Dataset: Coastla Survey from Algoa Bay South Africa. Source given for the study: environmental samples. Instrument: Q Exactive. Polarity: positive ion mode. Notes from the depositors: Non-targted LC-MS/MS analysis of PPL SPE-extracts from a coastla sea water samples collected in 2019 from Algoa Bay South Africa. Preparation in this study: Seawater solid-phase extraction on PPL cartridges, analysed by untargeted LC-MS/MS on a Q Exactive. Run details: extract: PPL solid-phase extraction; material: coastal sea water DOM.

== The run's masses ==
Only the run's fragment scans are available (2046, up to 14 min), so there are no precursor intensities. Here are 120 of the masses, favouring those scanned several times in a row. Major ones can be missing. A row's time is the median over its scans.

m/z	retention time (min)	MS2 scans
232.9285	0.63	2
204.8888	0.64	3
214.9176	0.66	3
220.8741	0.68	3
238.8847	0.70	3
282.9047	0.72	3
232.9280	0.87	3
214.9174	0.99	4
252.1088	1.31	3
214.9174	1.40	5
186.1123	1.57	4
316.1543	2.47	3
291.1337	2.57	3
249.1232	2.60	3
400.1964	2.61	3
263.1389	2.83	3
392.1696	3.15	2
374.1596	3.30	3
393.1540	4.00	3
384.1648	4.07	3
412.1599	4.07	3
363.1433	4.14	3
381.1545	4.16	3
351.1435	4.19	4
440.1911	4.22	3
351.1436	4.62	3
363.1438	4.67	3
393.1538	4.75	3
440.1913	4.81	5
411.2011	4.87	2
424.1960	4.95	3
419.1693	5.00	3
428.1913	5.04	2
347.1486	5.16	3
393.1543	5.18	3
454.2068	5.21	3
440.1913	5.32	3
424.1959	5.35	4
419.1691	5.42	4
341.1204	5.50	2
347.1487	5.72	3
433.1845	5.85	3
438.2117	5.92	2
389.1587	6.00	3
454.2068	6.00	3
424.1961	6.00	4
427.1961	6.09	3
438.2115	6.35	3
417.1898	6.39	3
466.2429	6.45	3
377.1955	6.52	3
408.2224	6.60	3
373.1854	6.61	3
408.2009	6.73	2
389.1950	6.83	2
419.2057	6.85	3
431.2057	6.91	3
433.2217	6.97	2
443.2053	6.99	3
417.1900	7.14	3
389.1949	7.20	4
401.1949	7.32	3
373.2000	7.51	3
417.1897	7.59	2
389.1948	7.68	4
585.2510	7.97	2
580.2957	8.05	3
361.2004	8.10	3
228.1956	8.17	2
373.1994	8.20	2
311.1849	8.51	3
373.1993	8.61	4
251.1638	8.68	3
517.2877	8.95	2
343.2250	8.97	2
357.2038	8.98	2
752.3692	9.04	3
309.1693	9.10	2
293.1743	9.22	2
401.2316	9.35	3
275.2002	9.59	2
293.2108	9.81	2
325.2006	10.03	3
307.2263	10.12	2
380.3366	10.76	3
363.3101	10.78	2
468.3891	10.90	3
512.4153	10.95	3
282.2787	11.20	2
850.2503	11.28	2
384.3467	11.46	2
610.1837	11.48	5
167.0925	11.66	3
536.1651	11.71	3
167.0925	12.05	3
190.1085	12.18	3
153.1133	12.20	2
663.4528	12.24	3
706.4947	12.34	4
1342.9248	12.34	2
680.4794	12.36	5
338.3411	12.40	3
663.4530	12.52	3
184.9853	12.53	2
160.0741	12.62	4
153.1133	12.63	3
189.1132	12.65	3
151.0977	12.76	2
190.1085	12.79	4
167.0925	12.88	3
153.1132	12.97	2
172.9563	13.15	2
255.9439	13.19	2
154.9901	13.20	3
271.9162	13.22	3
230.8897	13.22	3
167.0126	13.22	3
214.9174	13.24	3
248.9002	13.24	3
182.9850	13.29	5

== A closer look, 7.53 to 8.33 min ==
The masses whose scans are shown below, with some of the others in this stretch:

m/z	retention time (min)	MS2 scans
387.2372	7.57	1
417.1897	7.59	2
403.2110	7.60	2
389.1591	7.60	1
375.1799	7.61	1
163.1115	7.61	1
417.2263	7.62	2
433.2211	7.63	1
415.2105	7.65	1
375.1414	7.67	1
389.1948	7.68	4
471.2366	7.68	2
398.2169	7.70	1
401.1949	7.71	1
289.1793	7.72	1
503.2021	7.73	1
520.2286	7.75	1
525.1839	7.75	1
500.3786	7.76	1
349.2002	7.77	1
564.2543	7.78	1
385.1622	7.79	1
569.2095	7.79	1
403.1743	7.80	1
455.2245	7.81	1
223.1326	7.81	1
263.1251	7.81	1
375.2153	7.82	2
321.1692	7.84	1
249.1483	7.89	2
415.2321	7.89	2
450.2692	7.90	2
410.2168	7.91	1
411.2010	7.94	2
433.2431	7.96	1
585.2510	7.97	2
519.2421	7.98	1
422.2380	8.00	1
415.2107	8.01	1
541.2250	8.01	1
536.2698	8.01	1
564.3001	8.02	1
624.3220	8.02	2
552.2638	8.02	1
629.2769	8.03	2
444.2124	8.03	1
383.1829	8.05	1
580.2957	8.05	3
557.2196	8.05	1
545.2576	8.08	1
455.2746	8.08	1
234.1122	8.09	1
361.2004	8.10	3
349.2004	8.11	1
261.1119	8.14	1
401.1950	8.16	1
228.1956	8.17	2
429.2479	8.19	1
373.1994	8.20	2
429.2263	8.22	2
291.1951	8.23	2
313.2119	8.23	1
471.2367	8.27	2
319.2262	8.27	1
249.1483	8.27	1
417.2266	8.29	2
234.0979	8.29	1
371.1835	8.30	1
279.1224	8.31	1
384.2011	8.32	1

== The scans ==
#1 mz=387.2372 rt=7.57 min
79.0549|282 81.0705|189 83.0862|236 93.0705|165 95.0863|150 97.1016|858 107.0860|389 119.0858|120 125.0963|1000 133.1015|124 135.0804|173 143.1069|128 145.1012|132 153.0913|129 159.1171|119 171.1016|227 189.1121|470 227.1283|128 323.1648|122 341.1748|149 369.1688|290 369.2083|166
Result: Best ion formula, uncertain: C20H35O7+.
Peaks:
79.0549 C6H7+
81.0705 C6H9+
83.0862 C6H11+
93.0705 C7H9+
95.0863 C7H11+
97.1016 C7H13+
107.0860 C8H11+
119.0858 C9H11+
125.0963 C8H13O+
133.1015 C10H13+
143.1069 C8H15O2+
145.1012 C11H13+
153.0913 C9H13O2+
159.1171 C12H15+
171.1016 C9H15O3+
189.1121 C9H17O4+
227.1283 C12H19O4+

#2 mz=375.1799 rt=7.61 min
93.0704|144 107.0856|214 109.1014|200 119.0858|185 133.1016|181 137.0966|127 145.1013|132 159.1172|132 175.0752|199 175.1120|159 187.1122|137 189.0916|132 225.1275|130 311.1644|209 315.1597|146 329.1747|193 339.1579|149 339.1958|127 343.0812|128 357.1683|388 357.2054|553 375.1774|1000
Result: Precursor loses CH2O2 to 329.1747, C2H4O2 to 315.1597, CH2O2 + H2O to 311.1644. Low-mass fragments fit 159.1172 C12H15+, 145.1013 C11H13+, 137.0966 C9H13O+, 133.1016 C10H13+, 119.0858 C9H11+, 109.1014 C8H13+, 107.0856 C8H11+, 93.0704 C7H9+. Formula: undetermined. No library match.

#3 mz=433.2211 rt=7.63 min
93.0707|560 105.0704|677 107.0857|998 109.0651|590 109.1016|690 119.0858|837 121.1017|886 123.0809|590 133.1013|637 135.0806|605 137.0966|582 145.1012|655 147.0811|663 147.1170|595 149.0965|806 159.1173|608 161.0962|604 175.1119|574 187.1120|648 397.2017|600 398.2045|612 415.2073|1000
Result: Composition C24H33O7+; not identified further.
Peaks:
93.0707 C7H9+
105.0704 C8H9+
107.0857 C8H11+
109.0651 C7H9O+
109.1016 C8H13+
119.0858 C9H11+
121.1017 C9H13+
123.0809 C8H11O+
133.1013 C10H13+
137.0966 C9H13O+
145.1012 C11H13+
147.0811 C10H11O+
147.1170 C11H15+
149.0965 C10H13O+
159.1173 C12H15+
161.0962 C11H13O+
175.1119 C12H15O+
187.1120 C13H15O+
397.2017 C24H29O5+ (2 H2O lost)

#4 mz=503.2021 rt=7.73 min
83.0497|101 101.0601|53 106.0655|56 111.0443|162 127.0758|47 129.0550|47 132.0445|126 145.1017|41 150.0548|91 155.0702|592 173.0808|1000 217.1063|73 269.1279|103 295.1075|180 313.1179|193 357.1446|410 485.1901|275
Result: Precursor loses C6H10O4 to 357.1446. Low-mass fragments fit 155.0702 C8H11O3+, 150.0548 C8H8NO2+, 111.0443 C6H7O2+, 106.0655 C7H8N+, 101.0601 C5H9O2+, 83.0497 C5H7O+. Formula: undetermined. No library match.

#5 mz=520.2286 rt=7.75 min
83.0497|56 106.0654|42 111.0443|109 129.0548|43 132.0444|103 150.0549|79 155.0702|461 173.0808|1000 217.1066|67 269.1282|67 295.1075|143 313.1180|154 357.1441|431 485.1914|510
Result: Low-mass fragments fit 155.0702 C8H11O3+, 150.0549 C8H8NO2+, 132.0444 C8H6NO+, 111.0443 C6H7O2+, 83.0497 C5H7O+. Candidate ion formulas, none certain: C25H34N3O9+, score 0.45. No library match.

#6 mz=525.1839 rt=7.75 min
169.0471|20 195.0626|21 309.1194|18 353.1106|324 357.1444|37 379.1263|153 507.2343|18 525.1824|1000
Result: Precursor loses C6H10O4 to 379.1263. Candidate ion formulas, none certain: C25H30N2NaO9+, score 0.19. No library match.

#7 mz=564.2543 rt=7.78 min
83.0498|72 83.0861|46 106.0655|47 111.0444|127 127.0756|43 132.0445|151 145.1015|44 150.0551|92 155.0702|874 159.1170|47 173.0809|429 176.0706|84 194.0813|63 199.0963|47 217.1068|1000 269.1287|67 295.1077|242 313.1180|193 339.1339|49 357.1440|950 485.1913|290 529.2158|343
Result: Low-mass fragments fit 155.0702 C8H11O3+, 111.0444 C6H7O2+. Formula: undetermined. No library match.

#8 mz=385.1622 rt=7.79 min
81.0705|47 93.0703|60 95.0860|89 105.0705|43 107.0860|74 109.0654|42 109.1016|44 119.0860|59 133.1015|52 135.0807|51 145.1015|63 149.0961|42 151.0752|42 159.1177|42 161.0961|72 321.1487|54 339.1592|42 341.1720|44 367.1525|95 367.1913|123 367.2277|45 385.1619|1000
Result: Best ion formula, uncertain: C20H26NaO6+.
Peaks:
81.0705 C6H9+
93.0703 C7H9+
95.0860 C7H11+
105.0705 C8H9+
107.0860 C8H11+
109.0654 C7H9O+
109.1016 C8H13+
119.0860 C9H11+
133.1015 C10H13+
145.1015 C11H13+
149.0961 C10H13O+
151.0752 C9H11O2+
159.1177 C12H15+
161.0961 C11H13O+
341.1720 C19H26NaO4+ (CO2 lost)
367.1525 C20H24NaO5+ (H2O lost)
385.1619 precursor

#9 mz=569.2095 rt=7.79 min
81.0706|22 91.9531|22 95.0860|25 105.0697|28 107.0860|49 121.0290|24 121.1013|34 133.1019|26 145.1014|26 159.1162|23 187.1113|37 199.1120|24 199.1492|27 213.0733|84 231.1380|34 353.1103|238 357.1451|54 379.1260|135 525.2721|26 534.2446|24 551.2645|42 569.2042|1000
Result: Low-mass fragments fit 145.1014 C11H13+, 133.1019 C10H13+, 121.1013 C9H13+, 107.0860 C8H11+, 105.0697 C8H9+, 95.0860 C7H11+. Formula: undetermined. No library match.

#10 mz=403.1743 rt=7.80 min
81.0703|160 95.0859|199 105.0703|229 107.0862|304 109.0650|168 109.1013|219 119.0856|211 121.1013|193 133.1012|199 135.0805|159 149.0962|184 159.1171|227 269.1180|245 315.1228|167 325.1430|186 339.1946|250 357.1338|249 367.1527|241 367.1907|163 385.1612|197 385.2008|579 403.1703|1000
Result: Precursor loses C2H6O to 357.1338. Low-mass fragments fit 159.1171 C12H15+, 149.0962 C10H13O+, 133.1012 C10H13+, 121.1013 C9H13+, 119.0856 C9H11+, 109.1013 C8H13+, 109.0650 C7H9O+, 105.0703 C8H9+, 95.0859 C7H11+, 81.0703 C6H9+. Formula: undetermined. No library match.

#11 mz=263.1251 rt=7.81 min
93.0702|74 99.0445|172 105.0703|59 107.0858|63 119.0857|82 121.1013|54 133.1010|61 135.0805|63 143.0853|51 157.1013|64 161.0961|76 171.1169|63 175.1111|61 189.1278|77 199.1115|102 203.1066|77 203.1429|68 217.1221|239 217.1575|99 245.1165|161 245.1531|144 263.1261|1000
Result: Composition C13H20NaO4+; not identified further. Another ion of the same compound would help confirm this.
Peaks:
93.0702 C7H9+
99.0445 C5H7O2+
105.0703 C8H9+
107.0858 C8H11+
119.0857 C9H11+
121.1013 C9H13+
133.1010 C10H13+
143.0853 C11H11+
157.1013 C12H13+
161.0961 C11H13O+
171.1169 C13H15+
175.1111 C12H15O+
189.1278 C13H17O+
203.1066 C13H15O2+
263.1261 precursor

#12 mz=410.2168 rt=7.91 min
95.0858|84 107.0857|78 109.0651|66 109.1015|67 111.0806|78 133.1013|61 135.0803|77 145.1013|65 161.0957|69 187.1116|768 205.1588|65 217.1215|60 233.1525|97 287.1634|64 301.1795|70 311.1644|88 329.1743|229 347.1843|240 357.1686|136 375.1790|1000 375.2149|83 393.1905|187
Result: Ion C21H32NO7+, likely [M+NH4]+ of C21H28O7; structure open.

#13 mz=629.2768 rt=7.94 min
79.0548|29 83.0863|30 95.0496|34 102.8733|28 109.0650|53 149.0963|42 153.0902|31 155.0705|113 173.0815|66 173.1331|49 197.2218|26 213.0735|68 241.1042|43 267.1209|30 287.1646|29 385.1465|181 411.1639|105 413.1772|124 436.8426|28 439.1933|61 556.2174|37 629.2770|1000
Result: Ion C28H46NaO14+, likely [M+Na]+ of C28H46O14; structure open. Another ion of the same compound would help confirm this.
Peaks:
79.0548 C6H7+
83.0863 C6H11+
95.0496 C6H7O+
109.0650 C7H9O+
149.0963 C10H13O+
155.0705 C8H11O3+
173.0815 C8H13O4+
173.1331 C13H17+
213.0735 C8H14NaO5+
241.1042 C10H18NaO5+
267.1209 C12H20NaO5+
287.1646 C18H23O3+
385.1465 C16H26NaO9+
411.1639 C18H28NaO9+
629.2770 precursor

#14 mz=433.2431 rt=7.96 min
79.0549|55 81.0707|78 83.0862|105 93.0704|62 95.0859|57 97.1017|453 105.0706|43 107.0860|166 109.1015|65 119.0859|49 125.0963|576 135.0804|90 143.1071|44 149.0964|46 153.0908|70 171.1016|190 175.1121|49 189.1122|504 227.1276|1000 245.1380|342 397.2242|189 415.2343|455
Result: Probably not a sample metabolite as such: magnesium adduct ion, MgC18H39N3O5S+.

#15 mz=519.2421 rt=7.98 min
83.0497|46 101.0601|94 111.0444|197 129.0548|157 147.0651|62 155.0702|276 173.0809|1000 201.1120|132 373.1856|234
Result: Ion C24H39O12+, likely [M+H]+ of C24H38O12; structure open.
Peaks:
83.0497 C5H7O+
101.0601 C5H9O2+
111.0444 C6H7O2+
129.0548 C6H9O3+
147.0651 C6H11O4+
155.0702 C8H11O3+
173.0809 C8H13O4+
201.1120 C10H17O4+
373.1856 C18H29O8+

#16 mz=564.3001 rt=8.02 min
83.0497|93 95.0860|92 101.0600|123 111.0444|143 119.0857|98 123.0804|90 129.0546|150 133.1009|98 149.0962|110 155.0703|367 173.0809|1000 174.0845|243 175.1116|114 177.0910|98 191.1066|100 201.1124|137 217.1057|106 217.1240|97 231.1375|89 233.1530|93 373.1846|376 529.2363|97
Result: Low-mass fragments fit 173.0809 C8H13O4+, 155.0703 C8H11O3+, 149.0962 C10H13O+, 129.0546 C6H9O3+, 123.0804 C8H11O+, 119.0857 C9H11+, 111.0444 C6H7O2+, 101.0600 C5H9O2+, 95.0860 C7H11+, 83.0497 C5H7O+. Formula: undetermined. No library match.

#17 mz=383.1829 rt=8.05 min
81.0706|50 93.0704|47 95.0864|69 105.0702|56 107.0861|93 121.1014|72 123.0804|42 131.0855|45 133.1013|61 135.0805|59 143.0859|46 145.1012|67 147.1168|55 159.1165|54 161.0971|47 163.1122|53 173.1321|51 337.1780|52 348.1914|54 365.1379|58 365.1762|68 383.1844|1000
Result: Best ion formula, uncertain: C21H28NaO5+.
Peaks:
81.0706 C6H9+
93.0704 C7H9+
95.0864 C7H11+
105.0702 C8H9+
107.0861 C8H11+
121.1014 C9H13+
123.0804 C8H11O+
131.0855 C10H11+
133.1013 C10H13+
143.0859 C11H11+
145.1012 C11H13+
147.1168 C11H15+
159.1165 C12H15+
161.0971 C11H13O+
163.1122 C11H15O+
173.1321 C13H17+
337.1780 C20H26NaO3+ (CH2O2 lost)
383.1844 precursor
Candidates for C21H28O5 [M+Na]+, with the chance of each:
Aldosterone, CC12CCC(=O)C=C1CCC1C2C(O)CC2(C=O)C(C(=O)CO)CCC12 25%
not listed 75%

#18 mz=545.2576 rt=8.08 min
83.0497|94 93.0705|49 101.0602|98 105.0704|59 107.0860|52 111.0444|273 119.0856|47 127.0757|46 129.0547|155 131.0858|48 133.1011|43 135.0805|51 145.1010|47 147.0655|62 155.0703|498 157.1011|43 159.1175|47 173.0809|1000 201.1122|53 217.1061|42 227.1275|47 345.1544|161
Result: Best ion formula, uncertain: C26H41O12+.
Peaks:
83.0497 C5H7O+
93.0705 C7H9+
101.0602 C5H9O2+
105.0704 C8H9+
107.0860 C8H11+
111.0444 C6H7O2+
119.0856 C9H11+
127.0757 C7H11O2+
129.0547 C6H9O3+
131.0858 C10H11+
133.1011 C10H13+
145.1010 C11H13+
147.0655 C6H11O4+
155.0703 C8H11O3+
157.1011 C12H13+
159.1175 C12H15+
173.0809 C8H13O4+
201.1122 C10H17O4+
227.1275 C12H19O4+
345.1544 C16H25O8+

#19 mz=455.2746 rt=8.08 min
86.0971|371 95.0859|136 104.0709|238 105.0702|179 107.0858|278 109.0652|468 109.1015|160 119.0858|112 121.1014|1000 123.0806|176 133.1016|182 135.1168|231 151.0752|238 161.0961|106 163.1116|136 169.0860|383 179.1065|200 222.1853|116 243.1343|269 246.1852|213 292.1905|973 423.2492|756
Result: Precursor loses CH4O to 423.2492. Candidate ion formulas, none certain: C23H39N2O7+, score 0.71. Assuming C23H39N2O7+: assigned product ions: 423.2492 C22H35N2O6+, 292.1905 C17H26NO3+, 246.1852 C16H24NO+, 243.1343 C11H19N2O4+, 222.1853 C14H24NO+, 179.1065 C11H15O2+, 169.0860 C9H13O3+, 163.1116 C11H15O+, 161.0961 C11H13O+, 151.0752 C9H11O2+, 135.1168 C10H15+, 133.1016 C10H13+, 123.0806 C8H11O+, 121.1014 C9H13+, 119.0858 C9H11+, 109.1015 C8H13+, 109.0652 C7H9O+, 107.0858 C8H11+, 105.0702 C8H9+, 104.0709 C4H10NO2+, 95.0859 C7H11+, 86.0971 C5H12N+. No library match.

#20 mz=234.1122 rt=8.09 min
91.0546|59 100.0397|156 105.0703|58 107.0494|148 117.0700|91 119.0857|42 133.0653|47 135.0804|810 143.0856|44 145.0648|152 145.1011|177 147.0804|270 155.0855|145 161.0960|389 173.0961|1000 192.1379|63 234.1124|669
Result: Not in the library, but it fragments like Metaxalone (Cc1cc(C)cc(OCC2CNC(=O)O2)c1) offset by +12.0000 = +C. 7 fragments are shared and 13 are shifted. Likely C13H15NO3, observed as [M+H]+. The formula is firmer than the structure.
Peaks:
91.0546 C7H7+
100.0397 C4H6NO2+
105.0703 C8H9+
107.0494 C7H7O+
117.0700 C9H9+
119.0857 C9H11+
143.0856 C11H11+ (C2H5NO3 lost)
145.0648 C10H9O+ (C3H7NO2 lost)
145.1011 C11H13+ (C2H3NO3 lost)
147.0804 C10H11O+ (C3H5NO2 lost)
155.0855 C12H11+ (CH5NO3 lost)
161.0960 C11H13O+ (C2H3NO2 lost)
173.0961 C12H13O+ (CH3NO2 lost)
234.1124 precursor

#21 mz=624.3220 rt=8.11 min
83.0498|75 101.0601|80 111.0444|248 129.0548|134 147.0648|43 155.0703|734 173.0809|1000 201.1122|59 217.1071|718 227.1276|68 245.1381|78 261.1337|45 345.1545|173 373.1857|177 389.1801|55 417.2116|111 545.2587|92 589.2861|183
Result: Elutes with scan 13, and together they fit one molecule, C28H46O14, as [M+Na]+ there and [M+NH4]+ here. So this ion is probably C28H50NO14+.
Peaks:
83.0498 C5H7O+
101.0601 C5H9O2+
111.0444 C6H7O2+
129.0548 C6H9O3+
147.0648 C6H11O4+
155.0703 C8H11O3+
173.0809 C8H13O4+
201.1122 C10H17O4+
217.1071 C10H17O5+
227.1276 C12H19O4+
245.1381 C12H21O5+
261.1337 C12H21O6+
345.1545 C16H25O8+
373.1857 C18H29O8+
417.2116 C20H33O9+
545.2587 C26H41O12+
589.2861 C28H45O13+ (H2O + NH3 lost)

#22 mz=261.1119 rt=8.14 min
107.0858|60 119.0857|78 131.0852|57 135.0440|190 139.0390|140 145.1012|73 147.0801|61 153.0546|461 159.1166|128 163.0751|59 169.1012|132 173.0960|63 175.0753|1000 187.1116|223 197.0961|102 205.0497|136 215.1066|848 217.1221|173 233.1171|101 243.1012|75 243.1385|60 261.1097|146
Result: Composition C15H17O4+; not identified further.
Peaks:
107.0858 C8H11+
119.0857 C9H11+
131.0852 C10H11+
135.0440 C8H7O2+
139.0390 C7H7O3+
145.1012 C11H13+
147.0801 C10H11O+
153.0546 C8H9O3+
159.1166 C12H15+
163.0751 C10H11O2+ (C5H6O2 lost)
169.1012 C13H13+ (C2H4O4 lost)
173.0960 C12H13O+ (C3H4O3 lost)
175.0753 C11H11O2+ (C4H6O2 lost)
187.1116 C13H15O+ (C2H2O3 lost)
197.0961 C14H13O+ (CH2O2 + H2O lost)
205.0497 C11H9O4+ (C4H8 lost)
215.1066 C14H15O2+ (CH2O2 lost)
217.1221 C14H17O2+ (CO2 lost)
233.1171 C14H17O3+ (CO lost)
243.1012 C15H15O3+ (H2O lost)
261.1097 precursor

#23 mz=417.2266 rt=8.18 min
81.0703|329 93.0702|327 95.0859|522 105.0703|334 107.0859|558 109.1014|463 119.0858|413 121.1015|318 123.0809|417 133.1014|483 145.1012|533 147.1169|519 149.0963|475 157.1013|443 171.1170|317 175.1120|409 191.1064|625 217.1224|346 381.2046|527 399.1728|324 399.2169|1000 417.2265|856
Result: Composition C24H33O6+; not identified further.
Peaks:
81.0703 C6H9+
93.0702 C7H9+
95.0859 C7H11+
105.0703 C8H9+
107.0859 C8H11+
109.1014 C8H13+
119.0858 C9H11+
121.1015 C9H13+
123.0809 C8H11O+
133.1014 C10H13+
145.1012 C11H13+
147.1169 C11H15+
149.0963 C10H13O+
157.1013 C12H13+
171.1170 C13H15+
175.1120 C12H15O+
191.1064 C12H15O2+
217.1224 C14H17O2+
399.2169 C24H31O5+ (H2O lost)
417.2265 precursor

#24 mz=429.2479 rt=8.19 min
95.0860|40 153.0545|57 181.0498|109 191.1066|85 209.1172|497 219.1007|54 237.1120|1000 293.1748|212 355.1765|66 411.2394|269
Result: Composition C22H37O8+; not identified further.
Peaks:
95.0860 C7H11+
153.0545 C8H9O3+
181.0498 C9H9O4+
191.1066 C12H15O2+
209.1172 C12H17O3+
237.1120 C13H17O4+
293.1748 C17H25O4+
355.1765 C18H27O7+ (C4H10O lost)
411.2394 C22H35O7+ (H2O lost)

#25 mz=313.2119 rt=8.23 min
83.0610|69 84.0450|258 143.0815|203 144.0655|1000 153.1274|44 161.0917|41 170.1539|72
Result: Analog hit: FA 10:1 amide of glutamine | [M+H]+ | delta +14.0157 | +CH2. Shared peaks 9, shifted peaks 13. Ion C16H29N2O4+, neutral C16H28N2O4. Likely change: one more CH2 (methylated form or homolog). Treat the relationship as a lead only.
Peaks:
83.0610 C4H7N2+
84.0450 C4H6NO+
143.0815 C6H11N2O2+
144.0655 C6H10NO3+
153.1274 C10H17O+
161.0917 C6H13N2O3+
170.1539 C10H20NO+

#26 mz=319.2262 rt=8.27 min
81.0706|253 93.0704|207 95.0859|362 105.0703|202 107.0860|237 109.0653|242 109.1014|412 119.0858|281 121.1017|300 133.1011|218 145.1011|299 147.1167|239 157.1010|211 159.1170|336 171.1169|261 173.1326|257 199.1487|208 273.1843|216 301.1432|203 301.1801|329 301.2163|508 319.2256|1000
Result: Composition C20H31O3+; not identified further.
Peaks:
81.0706 C6H9+
93.0704 C7H9+
95.0859 C7H11+
105.0703 C8H9+
107.0860 C8H11+
109.0653 C7H9O+
109.1014 C8H13+
119.0858 C9H11+
121.1017 C9H13+
133.1011 C10H13+
145.1011 C11H13+
147.1167 C11H15+
157.1010 C12H13+
159.1170 C12H15+
171.1169 C13H15+
173.1326 C13H17+
199.1487 C15H19+
301.2163 C20H29O2+ (H2O lost)
319.2256 precursor

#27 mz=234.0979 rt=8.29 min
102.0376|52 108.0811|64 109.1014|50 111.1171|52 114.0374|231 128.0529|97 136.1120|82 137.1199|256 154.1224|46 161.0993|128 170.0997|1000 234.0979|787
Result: Formula C10H19NOS2, ion [M+H]+. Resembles 1-isothiocyanato-8-methanesulfinyloctane (CS(=O)CCCCCCCCN=C=S) but not peak for peak; possibly an isomer.
Peaks:
114.0374 C5H8NS+
128.0529 C6H10NS+
136.1120 C9H14N+
161.0993 C8H17OS+ (C2H3NS lost)
170.0997 C9H16NS+ (CH4OS lost)
234.0979 precursor

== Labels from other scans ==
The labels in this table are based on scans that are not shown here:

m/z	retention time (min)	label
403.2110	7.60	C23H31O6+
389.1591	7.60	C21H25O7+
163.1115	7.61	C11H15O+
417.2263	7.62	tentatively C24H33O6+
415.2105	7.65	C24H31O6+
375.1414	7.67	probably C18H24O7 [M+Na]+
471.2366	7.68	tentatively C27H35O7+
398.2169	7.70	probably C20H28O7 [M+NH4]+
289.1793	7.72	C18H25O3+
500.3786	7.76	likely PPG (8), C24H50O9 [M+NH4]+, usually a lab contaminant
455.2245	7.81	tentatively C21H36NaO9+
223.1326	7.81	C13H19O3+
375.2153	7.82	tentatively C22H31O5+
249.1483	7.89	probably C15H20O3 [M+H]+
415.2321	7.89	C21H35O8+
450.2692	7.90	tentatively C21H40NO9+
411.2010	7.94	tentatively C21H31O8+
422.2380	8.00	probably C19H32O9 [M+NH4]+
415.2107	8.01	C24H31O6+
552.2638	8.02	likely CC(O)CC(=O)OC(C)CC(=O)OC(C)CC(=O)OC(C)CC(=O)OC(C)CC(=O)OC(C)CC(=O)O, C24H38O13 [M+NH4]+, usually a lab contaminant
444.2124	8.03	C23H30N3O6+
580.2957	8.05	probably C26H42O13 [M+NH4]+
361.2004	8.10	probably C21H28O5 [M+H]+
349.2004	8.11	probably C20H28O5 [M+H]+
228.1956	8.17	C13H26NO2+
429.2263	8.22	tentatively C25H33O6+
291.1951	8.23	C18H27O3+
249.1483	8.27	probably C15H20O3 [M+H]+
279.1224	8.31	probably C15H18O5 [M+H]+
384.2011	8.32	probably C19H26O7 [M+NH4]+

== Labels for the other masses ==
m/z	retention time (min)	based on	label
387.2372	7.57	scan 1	tentatively C20H35O7+
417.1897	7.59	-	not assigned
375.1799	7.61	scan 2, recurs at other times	not assigned (perhaps background, or a peak's tail)
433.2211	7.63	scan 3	C24H33O7+
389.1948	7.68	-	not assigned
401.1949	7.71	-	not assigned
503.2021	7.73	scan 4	not assigned
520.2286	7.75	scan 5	not assigned
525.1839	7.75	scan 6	not assigned
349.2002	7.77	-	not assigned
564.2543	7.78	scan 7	not assigned
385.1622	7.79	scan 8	tentatively C20H26NaO6+
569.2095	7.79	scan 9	not assigned
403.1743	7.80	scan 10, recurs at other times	not assigned (perhaps background, or a peak's tail)
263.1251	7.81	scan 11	probably C13H20NaO4+
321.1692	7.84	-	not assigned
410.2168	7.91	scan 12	probably C21H28O7 [M+NH4]+
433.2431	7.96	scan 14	probably a magnesium adduct ion
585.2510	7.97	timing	probably [M+Na]+ of the molecule that gives 580.2957 (C26H42O13)
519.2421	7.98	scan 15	probably C24H38O12 [M+H]+
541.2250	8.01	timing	probably [M+Na]+ of the molecule that gives 519.2421 (C24H38O12)
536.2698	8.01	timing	probably [M+NH4]+ of the molecule that gives 519.2421 (C24H38O12)
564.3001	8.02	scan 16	not assigned
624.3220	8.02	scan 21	probably C28H46O14 [M+NH4]+
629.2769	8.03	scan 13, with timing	probably [M+Na]+ of the molecule that gives 624.3220 (C28H46O14)
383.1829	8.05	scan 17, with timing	probably [M+Na]+ of the molecule that gives 361.2004 (C21H28O5)
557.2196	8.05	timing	probably [M+Na]+ of the molecule that gives 552.2638 (C24H38O13), usually a lab contaminant
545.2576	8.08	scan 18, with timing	probably [M+H-H2O]+ of the molecule that gives 580.2957 (C26H42O13)
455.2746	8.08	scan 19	not assigned
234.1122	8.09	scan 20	probably C13H15NO3 [M+H]+
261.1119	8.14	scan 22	C15H17O4+
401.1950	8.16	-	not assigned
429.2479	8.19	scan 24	C22H37O8+
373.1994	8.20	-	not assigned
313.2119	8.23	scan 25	probably C16H28N2O4 [M+H]+
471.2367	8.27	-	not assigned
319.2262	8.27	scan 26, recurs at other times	C20H31O3+ (perhaps background, or a peak's tail)
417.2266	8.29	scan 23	C24H33O6+
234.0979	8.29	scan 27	tentatively 1-isothiocyanato-8-methanesulfinyloctane or an isomer, C10H19NOS2 [M+H]+
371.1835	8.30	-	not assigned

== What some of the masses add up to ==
- At 7.98 min, 3 masses probably come from one molecule, C24H38O12: 519.2421 [M+H]+, 541.2250 [M+Na]+ and 536.2698 [M+NH4]+.
- At 8.02 min, 2 masses probably come from one molecule, C28H46O14: 624.3220 [M+NH4]+ and 629.2769 [M+Na]+.
- At 8.02 min, 2 masses probably come from one molecule, likely CC(O)CC(=O)OC(C)CC(=O)OC(C)CC(=O)OC(C)CC(=O)OC(C)CC(=O)OC(C)CC(=O)O (C24H38O13), usually a lab contaminant: 552.2638 [M+NH4]+ and 557.2196 [M+Na]+.
- At 8.05 min, 3 masses probably come from one molecule, C26H42O13: 580.2957 [M+NH4]+, 585.2510 [M+Na]+ and 545.2576 [M+H-H2O]+.
- At 8.10 min, 2 masses probably come from one molecule, C21H28O5: 361.2004 [M+H]+ and 383.1829 [M+Na]+.